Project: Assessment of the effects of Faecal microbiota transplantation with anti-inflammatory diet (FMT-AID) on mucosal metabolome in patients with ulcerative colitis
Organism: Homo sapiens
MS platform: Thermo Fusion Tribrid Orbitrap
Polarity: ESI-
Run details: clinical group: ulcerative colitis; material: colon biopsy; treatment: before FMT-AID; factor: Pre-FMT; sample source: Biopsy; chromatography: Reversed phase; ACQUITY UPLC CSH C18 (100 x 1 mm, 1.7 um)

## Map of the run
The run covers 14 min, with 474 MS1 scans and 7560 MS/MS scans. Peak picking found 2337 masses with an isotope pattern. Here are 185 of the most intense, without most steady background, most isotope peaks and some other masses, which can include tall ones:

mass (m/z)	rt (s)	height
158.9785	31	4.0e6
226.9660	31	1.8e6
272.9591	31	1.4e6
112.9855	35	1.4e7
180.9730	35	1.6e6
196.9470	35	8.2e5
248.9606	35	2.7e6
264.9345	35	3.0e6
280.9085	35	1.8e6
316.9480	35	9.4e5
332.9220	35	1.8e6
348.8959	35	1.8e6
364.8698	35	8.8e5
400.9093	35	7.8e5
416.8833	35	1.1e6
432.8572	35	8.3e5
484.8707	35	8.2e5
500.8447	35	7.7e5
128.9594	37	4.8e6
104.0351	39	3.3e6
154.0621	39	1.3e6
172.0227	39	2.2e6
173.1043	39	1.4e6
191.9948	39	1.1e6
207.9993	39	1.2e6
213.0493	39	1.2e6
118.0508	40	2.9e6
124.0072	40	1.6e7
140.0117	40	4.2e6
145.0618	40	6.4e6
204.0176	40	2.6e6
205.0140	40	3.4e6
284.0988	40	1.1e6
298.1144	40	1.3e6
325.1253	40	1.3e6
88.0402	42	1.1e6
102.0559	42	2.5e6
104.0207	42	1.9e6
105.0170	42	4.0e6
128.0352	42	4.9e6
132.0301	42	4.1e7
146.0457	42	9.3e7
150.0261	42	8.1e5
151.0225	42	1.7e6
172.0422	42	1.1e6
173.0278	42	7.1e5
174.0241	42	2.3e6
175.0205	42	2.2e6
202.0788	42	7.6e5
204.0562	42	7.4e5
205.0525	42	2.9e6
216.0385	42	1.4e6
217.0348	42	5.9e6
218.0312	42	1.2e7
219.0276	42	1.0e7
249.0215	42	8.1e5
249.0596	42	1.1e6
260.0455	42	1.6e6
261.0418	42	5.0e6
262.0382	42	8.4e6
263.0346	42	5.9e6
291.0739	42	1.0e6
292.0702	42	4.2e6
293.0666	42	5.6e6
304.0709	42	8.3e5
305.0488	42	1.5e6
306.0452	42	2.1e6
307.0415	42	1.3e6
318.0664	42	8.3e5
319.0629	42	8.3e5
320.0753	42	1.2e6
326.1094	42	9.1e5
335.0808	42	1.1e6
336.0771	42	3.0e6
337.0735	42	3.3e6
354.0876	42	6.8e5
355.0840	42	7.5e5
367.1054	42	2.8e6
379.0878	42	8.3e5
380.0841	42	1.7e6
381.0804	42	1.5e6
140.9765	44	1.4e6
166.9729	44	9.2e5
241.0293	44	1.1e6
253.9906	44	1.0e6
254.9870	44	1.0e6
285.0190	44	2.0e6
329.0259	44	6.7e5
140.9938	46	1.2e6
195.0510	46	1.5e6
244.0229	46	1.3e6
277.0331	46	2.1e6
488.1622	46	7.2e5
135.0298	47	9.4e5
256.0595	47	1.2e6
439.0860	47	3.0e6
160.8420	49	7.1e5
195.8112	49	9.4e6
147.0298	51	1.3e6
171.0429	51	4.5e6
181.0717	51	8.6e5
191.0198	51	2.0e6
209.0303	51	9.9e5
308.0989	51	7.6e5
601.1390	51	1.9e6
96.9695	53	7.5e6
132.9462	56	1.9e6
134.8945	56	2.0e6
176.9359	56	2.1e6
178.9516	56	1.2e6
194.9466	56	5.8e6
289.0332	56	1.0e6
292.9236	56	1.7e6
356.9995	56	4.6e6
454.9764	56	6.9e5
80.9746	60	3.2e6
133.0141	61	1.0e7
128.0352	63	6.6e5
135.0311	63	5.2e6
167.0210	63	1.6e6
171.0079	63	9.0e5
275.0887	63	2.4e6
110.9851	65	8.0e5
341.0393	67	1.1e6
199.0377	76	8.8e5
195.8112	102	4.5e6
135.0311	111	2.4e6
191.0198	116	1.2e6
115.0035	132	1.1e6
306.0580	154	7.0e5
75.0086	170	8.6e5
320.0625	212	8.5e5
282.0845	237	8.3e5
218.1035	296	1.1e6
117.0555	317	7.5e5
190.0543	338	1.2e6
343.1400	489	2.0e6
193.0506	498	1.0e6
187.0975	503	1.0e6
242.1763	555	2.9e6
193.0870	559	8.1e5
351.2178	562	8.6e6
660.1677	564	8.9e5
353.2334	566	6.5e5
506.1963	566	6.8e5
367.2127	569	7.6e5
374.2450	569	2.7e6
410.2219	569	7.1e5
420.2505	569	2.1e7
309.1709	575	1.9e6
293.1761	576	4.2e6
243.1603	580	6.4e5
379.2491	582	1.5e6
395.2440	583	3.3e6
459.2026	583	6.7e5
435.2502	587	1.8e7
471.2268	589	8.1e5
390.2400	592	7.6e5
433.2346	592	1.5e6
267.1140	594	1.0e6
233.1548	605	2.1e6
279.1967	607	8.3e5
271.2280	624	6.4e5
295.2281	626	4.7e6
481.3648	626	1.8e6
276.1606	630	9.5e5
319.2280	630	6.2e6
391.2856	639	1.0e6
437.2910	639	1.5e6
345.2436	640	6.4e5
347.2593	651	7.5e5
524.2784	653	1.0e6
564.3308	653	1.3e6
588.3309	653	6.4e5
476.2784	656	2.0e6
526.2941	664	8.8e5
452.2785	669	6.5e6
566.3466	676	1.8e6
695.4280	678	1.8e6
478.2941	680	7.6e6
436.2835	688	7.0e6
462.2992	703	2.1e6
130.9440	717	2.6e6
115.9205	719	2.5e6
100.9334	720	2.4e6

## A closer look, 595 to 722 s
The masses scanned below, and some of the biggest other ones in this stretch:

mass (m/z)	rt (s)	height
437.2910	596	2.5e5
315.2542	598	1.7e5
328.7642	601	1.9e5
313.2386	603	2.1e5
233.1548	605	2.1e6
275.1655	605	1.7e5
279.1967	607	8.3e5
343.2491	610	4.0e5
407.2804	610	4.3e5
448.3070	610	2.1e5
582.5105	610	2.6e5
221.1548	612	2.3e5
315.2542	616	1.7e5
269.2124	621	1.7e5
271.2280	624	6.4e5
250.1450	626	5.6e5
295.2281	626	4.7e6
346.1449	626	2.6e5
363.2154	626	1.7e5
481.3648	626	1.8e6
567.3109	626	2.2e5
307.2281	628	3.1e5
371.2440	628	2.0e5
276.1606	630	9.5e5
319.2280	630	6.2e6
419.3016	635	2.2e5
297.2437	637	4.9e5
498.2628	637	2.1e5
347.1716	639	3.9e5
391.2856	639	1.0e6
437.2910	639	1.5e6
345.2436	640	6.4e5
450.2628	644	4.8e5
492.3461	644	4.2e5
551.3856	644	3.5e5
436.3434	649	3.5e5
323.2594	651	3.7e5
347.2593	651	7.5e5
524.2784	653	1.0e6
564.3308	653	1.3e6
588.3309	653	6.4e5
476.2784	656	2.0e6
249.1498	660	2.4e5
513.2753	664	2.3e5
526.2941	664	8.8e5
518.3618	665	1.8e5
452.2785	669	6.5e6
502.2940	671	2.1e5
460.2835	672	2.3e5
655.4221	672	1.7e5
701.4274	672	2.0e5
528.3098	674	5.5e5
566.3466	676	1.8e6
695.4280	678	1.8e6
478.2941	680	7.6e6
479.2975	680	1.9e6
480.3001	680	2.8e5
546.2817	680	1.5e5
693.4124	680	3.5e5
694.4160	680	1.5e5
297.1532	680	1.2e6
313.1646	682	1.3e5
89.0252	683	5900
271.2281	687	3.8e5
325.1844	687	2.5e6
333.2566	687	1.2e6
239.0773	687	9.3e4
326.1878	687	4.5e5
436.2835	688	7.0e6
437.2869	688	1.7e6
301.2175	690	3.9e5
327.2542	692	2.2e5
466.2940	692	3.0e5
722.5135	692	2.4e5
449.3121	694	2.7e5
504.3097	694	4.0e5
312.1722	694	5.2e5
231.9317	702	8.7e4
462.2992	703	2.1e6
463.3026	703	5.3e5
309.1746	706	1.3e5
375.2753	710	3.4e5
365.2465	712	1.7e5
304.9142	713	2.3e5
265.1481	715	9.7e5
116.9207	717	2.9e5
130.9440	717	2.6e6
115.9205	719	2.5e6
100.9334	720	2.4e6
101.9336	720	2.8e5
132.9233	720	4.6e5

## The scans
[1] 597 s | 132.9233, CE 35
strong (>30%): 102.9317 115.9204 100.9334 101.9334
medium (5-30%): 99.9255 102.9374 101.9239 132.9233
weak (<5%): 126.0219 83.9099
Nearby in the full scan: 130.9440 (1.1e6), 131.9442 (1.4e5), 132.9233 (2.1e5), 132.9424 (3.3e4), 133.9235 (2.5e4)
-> Likely inorganic or metal-containing ion. Confidence 0.80.

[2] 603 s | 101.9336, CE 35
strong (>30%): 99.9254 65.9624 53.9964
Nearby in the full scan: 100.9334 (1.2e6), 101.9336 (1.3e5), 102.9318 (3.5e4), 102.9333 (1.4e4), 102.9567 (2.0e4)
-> Likely inorganic or metal-containing ion. This scan alone may not settle the call. Confidence 0.78.

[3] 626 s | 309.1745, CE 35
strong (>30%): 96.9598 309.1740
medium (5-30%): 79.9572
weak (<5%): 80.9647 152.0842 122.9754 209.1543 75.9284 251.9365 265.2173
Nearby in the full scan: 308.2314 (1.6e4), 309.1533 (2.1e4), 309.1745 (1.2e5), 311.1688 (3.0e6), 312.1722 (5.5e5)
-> Tentative formulas, best first: C14H29O5S-, score 0.67. The first would be C14H30O5S as [M-H]-. Under C14H29O5S-: assigned product ions: 96.9598 HO4S-, 80.9647 HO3S-.

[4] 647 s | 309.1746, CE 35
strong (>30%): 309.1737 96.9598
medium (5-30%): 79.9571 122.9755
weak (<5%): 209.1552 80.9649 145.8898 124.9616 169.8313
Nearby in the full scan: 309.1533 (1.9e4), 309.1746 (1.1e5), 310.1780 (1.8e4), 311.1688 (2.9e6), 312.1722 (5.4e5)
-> Tentative formulas, best first: C14H29O5S-, score 0.64. The first would be C14H30O5S as [M-H]-. Under C14H29O5S-: fragment formulas: 209.1552 C13H21O2-, 122.9755 C2H3O4S-, 96.9598 HO4S-, 80.9649 HO3S-.

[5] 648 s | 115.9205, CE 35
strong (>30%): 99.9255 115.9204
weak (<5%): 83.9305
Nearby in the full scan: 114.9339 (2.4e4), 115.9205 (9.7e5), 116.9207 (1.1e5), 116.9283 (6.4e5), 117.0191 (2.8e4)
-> Likely inorganic or metal-containing ion. Confidence 0.65.

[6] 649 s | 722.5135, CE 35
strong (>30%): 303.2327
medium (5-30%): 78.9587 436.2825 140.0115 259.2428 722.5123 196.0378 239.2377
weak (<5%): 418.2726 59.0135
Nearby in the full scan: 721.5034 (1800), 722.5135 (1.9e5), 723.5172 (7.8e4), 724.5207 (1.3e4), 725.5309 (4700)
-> Likely formula C41H74NO7P ([M-H]-, ion C41H73NO7P-). Confidence 1.00. Likely class: Glycerophospholipids.
Peaks: 78.9587 = O3P- | 140.0115 = C2H7NO4P- | 196.0378 = C5H11NO5P- | 239.2377 = C16H31O- | 259.2428 = C19H31- | 303.2327 = C20H31O2- | 418.2726 = C21H41NO5P- | 436.2825 = C21H43NO6P- | 722.5123 = C41H73NO7P- (precursor)

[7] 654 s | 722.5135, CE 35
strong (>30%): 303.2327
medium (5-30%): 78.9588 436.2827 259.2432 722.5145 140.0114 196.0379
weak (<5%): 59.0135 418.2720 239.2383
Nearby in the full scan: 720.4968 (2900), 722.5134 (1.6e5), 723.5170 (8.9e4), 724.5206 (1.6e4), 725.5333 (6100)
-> Likely formula C41H74NO7P ([M-H]-, ion C41H73NO7P-). Confidence 1.00. Likely class: Glycerophospholipids.
Peaks: 59.0135 = C2H3O2- | 78.9588 = O3P- | 140.0114 = C2H7NO4P- | 196.0379 = C5H11NO5P- | 239.2383 = C16H31O- | 259.2432 = C19H31- | 303.2327 = C20H31O2- | 418.2720 = C21H41NO5P- | 436.2827 = C21H43NO6P- | 722.5145 = C41H73NO7P- (precursor)

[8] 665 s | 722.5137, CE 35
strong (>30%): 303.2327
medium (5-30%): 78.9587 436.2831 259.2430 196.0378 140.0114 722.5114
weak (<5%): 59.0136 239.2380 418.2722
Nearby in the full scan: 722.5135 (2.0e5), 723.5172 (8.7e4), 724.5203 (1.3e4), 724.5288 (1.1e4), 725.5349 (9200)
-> Likely formula C41H74NO7P ([M-H]-, ion C41H73NO7P-). Confidence 1.00. Likely class: Glycerophospholipids.
Peaks: 59.0136 = C2H3O2- | 78.9587 = O3P- | 140.0114 = C2H7NO4P- | 196.0378 = C5H11NO5P- | 239.2380 = C16H31O- | 259.2430 = C19H31- | 303.2327 = C20H31O2- | 418.2722 = C21H41NO5P- | 436.2831 = C21H43NO6P- | 722.5114 = C41H73NO7P- (precursor)

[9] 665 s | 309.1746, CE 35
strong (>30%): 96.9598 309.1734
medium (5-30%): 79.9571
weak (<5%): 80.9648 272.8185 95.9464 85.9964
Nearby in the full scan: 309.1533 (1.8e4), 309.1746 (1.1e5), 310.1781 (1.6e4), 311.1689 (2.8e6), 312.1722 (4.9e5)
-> [M-H]- of C14H30O5S; probably C12-ae1s (tentative), CCCCCCCCCCCCOCCOS(=O)(=O)O or a near isomer. Confidence 0.80. Likely class: Organic sulfuric acids and derivatives.
Peaks: 80.9648 = HO3S- | 96.9598 = HO4S- | 309.1734 = C14H29O5S- (precursor)

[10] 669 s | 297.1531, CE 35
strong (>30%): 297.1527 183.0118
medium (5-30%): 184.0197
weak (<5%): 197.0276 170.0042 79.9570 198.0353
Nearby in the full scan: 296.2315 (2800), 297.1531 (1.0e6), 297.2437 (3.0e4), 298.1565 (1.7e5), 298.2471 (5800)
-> Likely formula C16H26O3S ([M-H]-, ion C16H25O3S-). Confidence 1.00. Likely class: Benzene and substituted derivatives.
Ranked candidates for C16H26O3S [M-H]-: 4-decan-3-ylbenzenesulfonic acid, CCCCCCCC(CC)c1ccc(S(=O)(=O)O)cc1: 0.19 | 4-decan-2-ylbenzenesulfonic acid, CCCCCCCCC(C)c1ccc(S(=O)(=O)O)cc1: 0.07 | 4-decylbenzenesulfonic acid, CCCCCCCCCCc1ccc(S(=O)(=O)O)cc1: 0.05 | 4-decan-5-ylbenzenesulfonic acid, CCCCCC(CCCC)c1ccc(S(=O)(=O)O)cc1: 0.04 | C10-LAS, CCCCCCC(CCC)c1ccc(S(=O)(=O)O)cc1: 0.04 | not listed: 0.61
Peaks: 183.0118 = C8H7O3S- | 184.0197 = C8H8O3S-• | 297.1527 = C16H25O3S- (precursor)

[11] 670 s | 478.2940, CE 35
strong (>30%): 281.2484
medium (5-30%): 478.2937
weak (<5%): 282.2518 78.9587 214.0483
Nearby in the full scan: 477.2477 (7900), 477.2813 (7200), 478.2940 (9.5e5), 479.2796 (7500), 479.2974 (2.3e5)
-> Lipid: LPE 18:1 (C23H46NO7P, [M-H]-). The chain is known only by its carbons and double bonds.
Peaks: 281.2484 = C18H33O2- | 478.2937 = C23H45NO7P- (precursor)

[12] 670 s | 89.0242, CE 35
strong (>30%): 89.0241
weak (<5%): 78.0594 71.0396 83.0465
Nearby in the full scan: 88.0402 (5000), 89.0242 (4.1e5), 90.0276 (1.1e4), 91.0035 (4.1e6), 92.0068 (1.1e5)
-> Ion formula C3H5O3-; adduct and structure open. This scan alone may not settle the call.

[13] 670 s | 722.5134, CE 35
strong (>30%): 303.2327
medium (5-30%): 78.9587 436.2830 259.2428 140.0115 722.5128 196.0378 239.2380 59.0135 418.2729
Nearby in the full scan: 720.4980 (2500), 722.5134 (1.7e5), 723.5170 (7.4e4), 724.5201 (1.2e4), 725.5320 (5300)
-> Likely formula C41H74NO7P ([M-H]-, ion C41H73NO7P-). Confidence 1.00. Likely class: Glycerophospholipids.
Peaks: 59.0135 = C2H3O2- | 78.9587 = O3P- | 140.0115 = C2H7NO4P- | 196.0378 = C5H11NO5P- | 239.2380 = C16H31O- | 259.2428 = C19H31- | 303.2327 = C20H31O2- | 418.2729 = C21H41NO5P- | 436.2830 = C21H43NO6P- | 722.5128 = C41H73NO7P- (precursor)

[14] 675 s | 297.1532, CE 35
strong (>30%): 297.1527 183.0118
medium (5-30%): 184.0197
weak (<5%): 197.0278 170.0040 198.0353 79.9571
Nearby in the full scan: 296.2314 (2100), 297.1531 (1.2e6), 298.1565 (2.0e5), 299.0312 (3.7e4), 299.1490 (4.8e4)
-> Likely formula C16H26O3S ([M-H]-, ion C16H25O3S-). Confidence 1.00. Likely class: Benzene and substituted derivatives.
Ranked candidates for C16H26O3S [M-H]-: 4-decan-3-ylbenzenesulfonic acid, CCCCCCCC(CC)c1ccc(S(=O)(=O)O)cc1: 0.19 | 4-decan-2-ylbenzenesulfonic acid, CCCCCCCCC(C)c1ccc(S(=O)(=O)O)cc1: 0.07 | 4-decylbenzenesulfonic acid, CCCCCCCCCCc1ccc(S(=O)(=O)O)cc1: 0.05 | 4-decan-5-ylbenzenesulfonic acid, CCCCCC(CCCC)c1ccc(S(=O)(=O)O)cc1: 0.04 | C10-LAS, CCCCCCC(CCC)c1ccc(S(=O)(=O)O)cc1: 0.04 | not listed: 0.61
Peaks: 183.0118 = C8H7O3S- | 184.0197 = C8H8O3S-• | 297.1527 = C16H25O3S- (precursor)

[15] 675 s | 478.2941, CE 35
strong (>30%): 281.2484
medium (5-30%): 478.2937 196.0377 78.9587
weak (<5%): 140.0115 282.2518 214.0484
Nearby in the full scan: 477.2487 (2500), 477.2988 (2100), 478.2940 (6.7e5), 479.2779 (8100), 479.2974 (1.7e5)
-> LPE 18:1, C23H46NO7P, [M-H]-; lysophosphatidylethanolamine by its class-specific fragments.
Peaks: 78.9587 = O3P- | 196.0377 = C5H11NO5P- | 281.2484 = C18H33O2- | 478.2937 = C23H45NO7P- (precursor)

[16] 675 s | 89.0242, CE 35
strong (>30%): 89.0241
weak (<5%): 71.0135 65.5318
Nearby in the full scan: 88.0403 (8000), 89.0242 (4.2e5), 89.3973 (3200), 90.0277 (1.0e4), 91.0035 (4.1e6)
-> Likely formula C3H6O3 ([M-H]-, ion C3H5O3-). This scan alone may not settle the call. Confidence 0.92.
Peaks: 71.0135 = C3H3O2- (H2O lost) | 89.0241 = C3H5O3- (precursor)

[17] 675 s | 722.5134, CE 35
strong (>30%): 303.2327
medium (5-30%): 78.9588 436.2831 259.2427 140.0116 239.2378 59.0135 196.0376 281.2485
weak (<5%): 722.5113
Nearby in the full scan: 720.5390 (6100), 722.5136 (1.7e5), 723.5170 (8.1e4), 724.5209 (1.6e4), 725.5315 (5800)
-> Likely formula C41H74NO7P ([M-H]-, ion C41H73NO7P-). Confidence 0.98. Likely class: Glycerophospholipids.
Peaks: 59.0135 = C2H3O2- | 78.9588 = O3P- | 140.0116 = C2H7NO4P- | 196.0376 = C5H11NO5P- | 239.2378 = C16H31O- | 259.2427 = C19H31- | 281.2485 = C18H33O2- | 303.2327 = C20H31O2- | 436.2831 = C21H43NO6P- | 722.5113 = C41H73NO7P- (precursor)

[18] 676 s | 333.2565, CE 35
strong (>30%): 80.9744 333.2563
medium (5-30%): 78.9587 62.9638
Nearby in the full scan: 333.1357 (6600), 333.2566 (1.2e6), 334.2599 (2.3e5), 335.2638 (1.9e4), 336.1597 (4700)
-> Likely formula C18H39O3P ([M-H]-, ion C18H38O3P-). Confidence 0.95.
Ranked candidates for C18H39O3P [M-H]-: CCCCCCCCCCCCCCCCCCO[PH](=O)O: 0.29 | octadecan-3-yl dihydrogen phosphite, CCCCCCCCCCCCCCCC(CC)OP(O)O: 0.03 | CC(C)CCCCCCCCCCCCCCCOP(O)O (in silico): 0.03 | not listed: 0.65
Peaks: 78.9587 = O3P- | 80.9744 = H2O3P- | 333.2563 = C18H38O3P- (precursor)

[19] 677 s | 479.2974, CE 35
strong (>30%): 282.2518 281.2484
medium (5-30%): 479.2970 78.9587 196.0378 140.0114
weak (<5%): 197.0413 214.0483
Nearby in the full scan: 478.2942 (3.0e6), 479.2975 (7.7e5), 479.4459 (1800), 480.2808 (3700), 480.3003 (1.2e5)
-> Ion formula C23H45NO7P-; adduct and structure open. The selected precursor is its M+1 isotope peak.

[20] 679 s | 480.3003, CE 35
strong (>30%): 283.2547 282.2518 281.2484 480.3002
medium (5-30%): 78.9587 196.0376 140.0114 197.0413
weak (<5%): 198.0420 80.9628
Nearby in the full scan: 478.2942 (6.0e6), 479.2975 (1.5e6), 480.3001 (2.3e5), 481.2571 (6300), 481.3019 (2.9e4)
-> Probably LPE 18:1, C23H46NO7P, as [M-H]-. The selected precursor is its M+2 isotope peak. Confidence 0.77.

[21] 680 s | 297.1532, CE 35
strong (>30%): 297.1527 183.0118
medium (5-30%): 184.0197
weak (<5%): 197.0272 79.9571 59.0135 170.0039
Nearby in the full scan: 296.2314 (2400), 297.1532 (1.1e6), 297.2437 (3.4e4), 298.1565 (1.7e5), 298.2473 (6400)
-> Likely formula C16H26O3S ([M-H]-, ion C16H25O3S-). Confidence 1.00. Likely class: Benzene and substituted derivatives.
Ranked candidates for C16H26O3S [M-H]-: 4-decan-3-ylbenzenesulfonic acid, CCCCCCCC(CC)c1ccc(S(=O)(=O)O)cc1: 0.19 | 4-decan-2-ylbenzenesulfonic acid, CCCCCCCCC(C)c1ccc(S(=O)(=O)O)cc1: 0.07 | 4-decylbenzenesulfonic acid, CCCCCCCCCCc1ccc(S(=O)(=O)O)cc1: 0.05 | 4-decan-5-ylbenzenesulfonic acid, CCCCCC(CCCC)c1ccc(S(=O)(=O)O)cc1: 0.04 | C10-LAS, CCCCCCC(CCC)c1ccc(S(=O)(=O)O)cc1: 0.04 | not listed: 0.61
Peaks: 183.0118 = C8H7O3S- | 184.0197 = C8H8O3S-• | 297.1527 = C16H25O3S- (precursor)

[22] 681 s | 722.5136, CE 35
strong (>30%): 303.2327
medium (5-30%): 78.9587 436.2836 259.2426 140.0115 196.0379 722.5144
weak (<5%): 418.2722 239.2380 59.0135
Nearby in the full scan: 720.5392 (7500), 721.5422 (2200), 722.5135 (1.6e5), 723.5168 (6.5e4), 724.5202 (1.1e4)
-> Likely formula C41H74NO7P ([M-H]-, ion C41H73NO7P-). Confidence 1.00. Likely class: Glycerophospholipids.
Peaks: 78.9587 = O3P- | 140.0115 = C2H7NO4P- | 196.0379 = C5H11NO5P- | 239.2380 = C16H31O- | 259.2426 = C19H31- | 303.2327 = C20H31O2- | 418.2722 = C21H41NO5P- | 436.2836 = C21H43NO6P- | 722.5144 = C41H73NO7P- (precursor)

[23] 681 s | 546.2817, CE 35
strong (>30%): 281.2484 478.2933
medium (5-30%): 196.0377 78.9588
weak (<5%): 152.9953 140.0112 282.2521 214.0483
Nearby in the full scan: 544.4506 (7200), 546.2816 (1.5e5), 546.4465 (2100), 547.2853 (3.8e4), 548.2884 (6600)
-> Appears at about the same time as scan 11, and together they fit one molecule, C23H46NO7P, as [M-H]- there and [M-H+HCOONa]- here. Tentatively the lipid LPE 18:1 (C23H46NO7P, [M-H+HCOONa]-). This ion alone may not settle the call. Confidence 0.52.
Peaks: 78.9588 = O3P- | 281.2484 = C18H33O2- | 478.2933 = C23H45NO7P- (CHNaO2 lost)

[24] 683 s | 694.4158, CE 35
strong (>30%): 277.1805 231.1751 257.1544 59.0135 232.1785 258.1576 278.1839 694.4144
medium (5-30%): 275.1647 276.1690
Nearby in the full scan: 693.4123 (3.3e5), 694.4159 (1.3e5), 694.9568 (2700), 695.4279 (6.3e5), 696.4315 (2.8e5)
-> Likely formula C40H58N2O8 ([M-H]-, ion C40H57N2O8-). The selected precursor is its M+1 isotope peak. Confidence 0.89.

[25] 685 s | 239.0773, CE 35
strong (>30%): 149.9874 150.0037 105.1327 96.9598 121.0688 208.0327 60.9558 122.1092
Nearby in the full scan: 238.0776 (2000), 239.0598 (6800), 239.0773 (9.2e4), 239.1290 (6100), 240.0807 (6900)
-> Ion formula probably C8H15O8-. This scan alone may not settle the call. Much of the strong signal is not assigned to this ion.

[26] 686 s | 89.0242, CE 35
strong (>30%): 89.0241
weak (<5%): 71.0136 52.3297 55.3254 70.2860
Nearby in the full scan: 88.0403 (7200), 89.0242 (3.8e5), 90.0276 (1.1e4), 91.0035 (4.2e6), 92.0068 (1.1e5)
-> Ion formula C3H5O3-; adduct and structure open. This scan alone may not settle the call.

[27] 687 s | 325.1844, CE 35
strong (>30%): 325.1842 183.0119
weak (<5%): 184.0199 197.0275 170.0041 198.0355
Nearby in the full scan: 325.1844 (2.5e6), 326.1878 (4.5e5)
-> Tentatively 4-dodecan-6-ylbenzenesulfonic acid, CCCCCCC(CCCCC)c1ccc(S(=O)(=O)O)cc1 or a related isomer (C18H30O3S, [M-H]-). Confidence 0.52. Likely class: Benzene and substituted derivatives.
Peaks: 183.0119 = C8H7O3S- | 184.0199 = C8H8O3S-• | 197.0275 = C9H9O3S- | 325.1842 = C18H29O3S- (precursor)

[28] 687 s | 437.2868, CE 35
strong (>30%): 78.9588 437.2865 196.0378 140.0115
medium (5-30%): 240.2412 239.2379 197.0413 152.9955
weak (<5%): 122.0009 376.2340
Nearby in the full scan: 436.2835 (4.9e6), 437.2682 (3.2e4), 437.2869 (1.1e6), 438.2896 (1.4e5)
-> Ion formula C21H43NO6P-; adduct and structure open. Confidence 0.98. Likely class: Glycerophospholipids. The selected precursor is its M+1 isotope peak.

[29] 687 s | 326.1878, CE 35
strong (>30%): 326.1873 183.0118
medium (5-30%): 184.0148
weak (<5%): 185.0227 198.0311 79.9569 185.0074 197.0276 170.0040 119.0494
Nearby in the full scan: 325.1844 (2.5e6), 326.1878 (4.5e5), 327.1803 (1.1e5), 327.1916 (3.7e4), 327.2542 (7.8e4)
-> Tentatively 4-dodecan-6-ylbenzenesulfonic acid, CCCCCCC(CCCCC)c1ccc(S(=O)(=O)O)cc1 or a related isomer (C18H30O3S, [M-H]-). Confidence 0.51. Likely class: Benzene and substituted derivatives. The selected precursor is its M+1 isotope peak.

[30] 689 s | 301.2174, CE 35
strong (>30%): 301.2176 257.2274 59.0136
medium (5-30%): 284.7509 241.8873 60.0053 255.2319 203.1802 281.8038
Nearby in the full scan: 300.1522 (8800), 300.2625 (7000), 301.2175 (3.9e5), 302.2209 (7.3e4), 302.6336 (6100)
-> Likely formula C20H30O2 ([M-H]-, ion C20H29O2-). This scan alone may not settle the call. Confidence 0.85.
Peaks: 59.0136 = C2H3O2- | 203.1802 = C15H23- (C5H6O2 lost) | 257.2274 = C19H29- (CO2 lost) | 301.2176 = C20H29O2- (precursor)

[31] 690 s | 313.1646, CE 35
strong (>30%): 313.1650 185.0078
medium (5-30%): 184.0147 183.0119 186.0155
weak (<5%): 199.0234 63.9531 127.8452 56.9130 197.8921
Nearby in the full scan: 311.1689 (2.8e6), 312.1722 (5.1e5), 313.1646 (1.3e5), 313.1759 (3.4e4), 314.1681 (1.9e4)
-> Ion formula probably C17H27O3S-. The selected precursor is its M+2 isotope peak.

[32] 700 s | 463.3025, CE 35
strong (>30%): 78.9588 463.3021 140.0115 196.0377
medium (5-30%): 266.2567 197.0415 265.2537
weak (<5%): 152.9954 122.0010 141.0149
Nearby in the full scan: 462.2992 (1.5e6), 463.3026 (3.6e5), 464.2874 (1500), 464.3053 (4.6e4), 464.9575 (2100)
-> Probably LPE O-18:2, C23H46NO6P, as [M-H]-. The selected precursor is its M+1 isotope peak. Confidence 0.88.

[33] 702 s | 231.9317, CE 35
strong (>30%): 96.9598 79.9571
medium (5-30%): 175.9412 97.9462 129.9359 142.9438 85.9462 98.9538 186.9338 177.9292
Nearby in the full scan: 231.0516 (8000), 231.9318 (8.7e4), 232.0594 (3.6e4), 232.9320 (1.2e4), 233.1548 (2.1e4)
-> Likely inorganic or metal-containing ion. Confidence 0.80.

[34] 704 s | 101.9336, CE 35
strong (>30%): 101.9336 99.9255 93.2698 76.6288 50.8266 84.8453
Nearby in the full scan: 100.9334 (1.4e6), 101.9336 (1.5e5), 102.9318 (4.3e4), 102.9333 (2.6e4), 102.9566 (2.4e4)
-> Likely inorganic or metal-containing ion. This scan alone may not settle the call. Confidence 0.78.

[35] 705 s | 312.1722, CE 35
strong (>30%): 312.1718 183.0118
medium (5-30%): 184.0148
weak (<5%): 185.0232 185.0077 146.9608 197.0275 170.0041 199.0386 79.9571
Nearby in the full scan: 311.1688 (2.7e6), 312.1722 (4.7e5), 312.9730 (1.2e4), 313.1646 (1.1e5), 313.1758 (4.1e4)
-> Likely formula C17H28O3S ([M-H]-, ion C17H27O3S-). Confidence 0.93. Likely class: Benzene and substituted derivatives. The selected precursor is its M+1 isotope peak.

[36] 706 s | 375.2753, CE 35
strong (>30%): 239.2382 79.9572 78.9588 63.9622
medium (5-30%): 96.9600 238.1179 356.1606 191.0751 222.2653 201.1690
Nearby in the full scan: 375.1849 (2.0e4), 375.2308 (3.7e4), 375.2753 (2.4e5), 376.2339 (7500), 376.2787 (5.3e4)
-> Ion formula probably C20H39O6-. Much of the strong signal is not assigned to this ion.

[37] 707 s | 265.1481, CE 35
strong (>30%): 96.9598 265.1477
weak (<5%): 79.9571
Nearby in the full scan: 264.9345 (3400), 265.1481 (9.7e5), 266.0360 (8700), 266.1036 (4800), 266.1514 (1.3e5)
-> Likely formula C12H26O4S ([M-H]-, ion C12H25O4S-). Confidence 0.82. Likely class: Organic sulfuric acids and derivatives.
Peaks: 96.9598 = HO4S- | 265.1477 = C12H25O4S- (precursor)

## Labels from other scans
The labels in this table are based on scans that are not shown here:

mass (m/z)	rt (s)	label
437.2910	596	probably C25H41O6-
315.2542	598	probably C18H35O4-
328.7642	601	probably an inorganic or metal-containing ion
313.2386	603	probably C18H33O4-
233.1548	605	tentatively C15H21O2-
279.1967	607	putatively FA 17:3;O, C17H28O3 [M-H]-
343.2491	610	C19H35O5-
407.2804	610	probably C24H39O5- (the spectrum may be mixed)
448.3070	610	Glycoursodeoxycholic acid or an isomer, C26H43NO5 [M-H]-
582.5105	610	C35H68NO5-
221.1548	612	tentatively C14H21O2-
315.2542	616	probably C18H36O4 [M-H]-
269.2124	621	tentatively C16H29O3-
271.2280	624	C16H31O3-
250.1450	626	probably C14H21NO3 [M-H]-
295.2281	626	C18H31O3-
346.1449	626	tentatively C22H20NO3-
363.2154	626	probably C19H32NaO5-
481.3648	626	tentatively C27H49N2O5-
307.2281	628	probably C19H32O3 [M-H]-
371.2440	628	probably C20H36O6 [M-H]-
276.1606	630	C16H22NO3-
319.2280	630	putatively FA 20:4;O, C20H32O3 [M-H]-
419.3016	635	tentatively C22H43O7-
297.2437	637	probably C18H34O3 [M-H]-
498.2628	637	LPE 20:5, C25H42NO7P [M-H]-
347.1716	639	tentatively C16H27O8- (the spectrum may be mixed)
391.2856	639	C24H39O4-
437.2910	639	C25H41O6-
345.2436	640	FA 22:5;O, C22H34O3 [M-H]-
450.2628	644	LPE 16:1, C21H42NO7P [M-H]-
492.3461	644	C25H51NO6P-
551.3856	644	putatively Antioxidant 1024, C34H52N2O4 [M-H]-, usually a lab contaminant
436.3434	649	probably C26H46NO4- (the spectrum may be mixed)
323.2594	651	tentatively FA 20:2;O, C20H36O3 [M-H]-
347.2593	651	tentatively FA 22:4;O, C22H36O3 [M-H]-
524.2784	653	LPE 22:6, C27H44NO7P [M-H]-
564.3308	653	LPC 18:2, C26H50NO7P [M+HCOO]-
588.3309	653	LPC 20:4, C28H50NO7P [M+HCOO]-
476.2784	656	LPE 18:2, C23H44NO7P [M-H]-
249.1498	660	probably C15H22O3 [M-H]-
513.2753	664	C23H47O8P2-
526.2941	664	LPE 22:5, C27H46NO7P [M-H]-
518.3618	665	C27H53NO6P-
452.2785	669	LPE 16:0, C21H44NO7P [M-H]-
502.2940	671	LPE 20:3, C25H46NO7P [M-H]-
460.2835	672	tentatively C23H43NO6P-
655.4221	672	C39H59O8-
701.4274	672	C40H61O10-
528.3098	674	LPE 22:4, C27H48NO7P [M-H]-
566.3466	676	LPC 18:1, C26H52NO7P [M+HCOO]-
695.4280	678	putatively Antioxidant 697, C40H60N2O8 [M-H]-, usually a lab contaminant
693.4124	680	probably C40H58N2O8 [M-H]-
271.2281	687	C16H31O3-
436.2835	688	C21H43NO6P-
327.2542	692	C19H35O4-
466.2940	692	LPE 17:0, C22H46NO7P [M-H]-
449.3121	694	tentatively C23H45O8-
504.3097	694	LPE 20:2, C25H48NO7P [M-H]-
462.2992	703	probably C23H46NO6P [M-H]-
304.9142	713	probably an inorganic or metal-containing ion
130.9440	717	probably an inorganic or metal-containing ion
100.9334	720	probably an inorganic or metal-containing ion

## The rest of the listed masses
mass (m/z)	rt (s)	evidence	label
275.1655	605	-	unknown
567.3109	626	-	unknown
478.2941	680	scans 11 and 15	LPE 18:1, C23H46NO7P [M-H]-
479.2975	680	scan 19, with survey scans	probably an isotope peak of 478.2941
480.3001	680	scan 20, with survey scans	probably an isotope peak of 478.2941
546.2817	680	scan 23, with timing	probably [M-H+HCOONa]- of the molecule that gives 478.2941 (LPE 18:1)
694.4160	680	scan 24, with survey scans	probably an isotope peak of 693.4124
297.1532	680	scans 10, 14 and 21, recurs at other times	probably C16H26O3S [M-H]- (perhaps background, or a peak's tail)
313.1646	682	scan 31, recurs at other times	perhaps an isotope peak of C17H27O3S- (perhaps background, or a peak's tail)
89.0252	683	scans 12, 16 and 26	probably C3H6O3 [M-H]-
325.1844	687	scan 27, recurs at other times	tentatively 4-dodecan-6-ylbenzenesulfonic acid or an isomer, C18H30O3S [M-H]-, usually a lab contaminant (perhaps background, or a peak's tail)
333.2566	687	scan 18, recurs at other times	probably C18H39O3P [M-H]- (perhaps background, or a peak's tail)
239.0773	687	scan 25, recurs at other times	tentatively C8H15O8- (the spectrum may be mixed) (perhaps background, or a peak's tail)
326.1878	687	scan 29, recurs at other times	perhaps an isotope peak of C18H29O3S- (perhaps background, or a peak's tail)
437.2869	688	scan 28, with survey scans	probably an isotope peak of 436.2835
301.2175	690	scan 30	probably C20H30O2 [M-H]-
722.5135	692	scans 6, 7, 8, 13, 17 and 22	probably C41H74NO7P [M-H]-
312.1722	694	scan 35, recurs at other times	perhaps an isotope peak of C17H27O3S- (perhaps background, or a peak's tail)
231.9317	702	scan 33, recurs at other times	probably an inorganic or metal-containing ion (perhaps background, or a peak's tail)
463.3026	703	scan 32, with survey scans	probably an isotope peak of 462.2992
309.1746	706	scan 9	likely C12-ae1s (tentative) or an isomer, C14H30O5S [M-H]-, usually a lab contaminant
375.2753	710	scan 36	tentatively C20H39O6- (the spectrum may be mixed)
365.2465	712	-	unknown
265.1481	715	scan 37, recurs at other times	probably C12H26O4S [M-H]- (perhaps background, or a peak's tail)
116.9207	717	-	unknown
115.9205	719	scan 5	probably an inorganic or metal-containing ion
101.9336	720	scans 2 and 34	probably an inorganic or metal-containing ion
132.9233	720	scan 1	probably an inorganic or metal-containing ion

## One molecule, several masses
- At 680 s, 2 masses probably come from one molecule, LPE 18:1 (C23H46NO7P): 478.2941 [M-H]- and 546.2817 [M-H+HCOONa]-.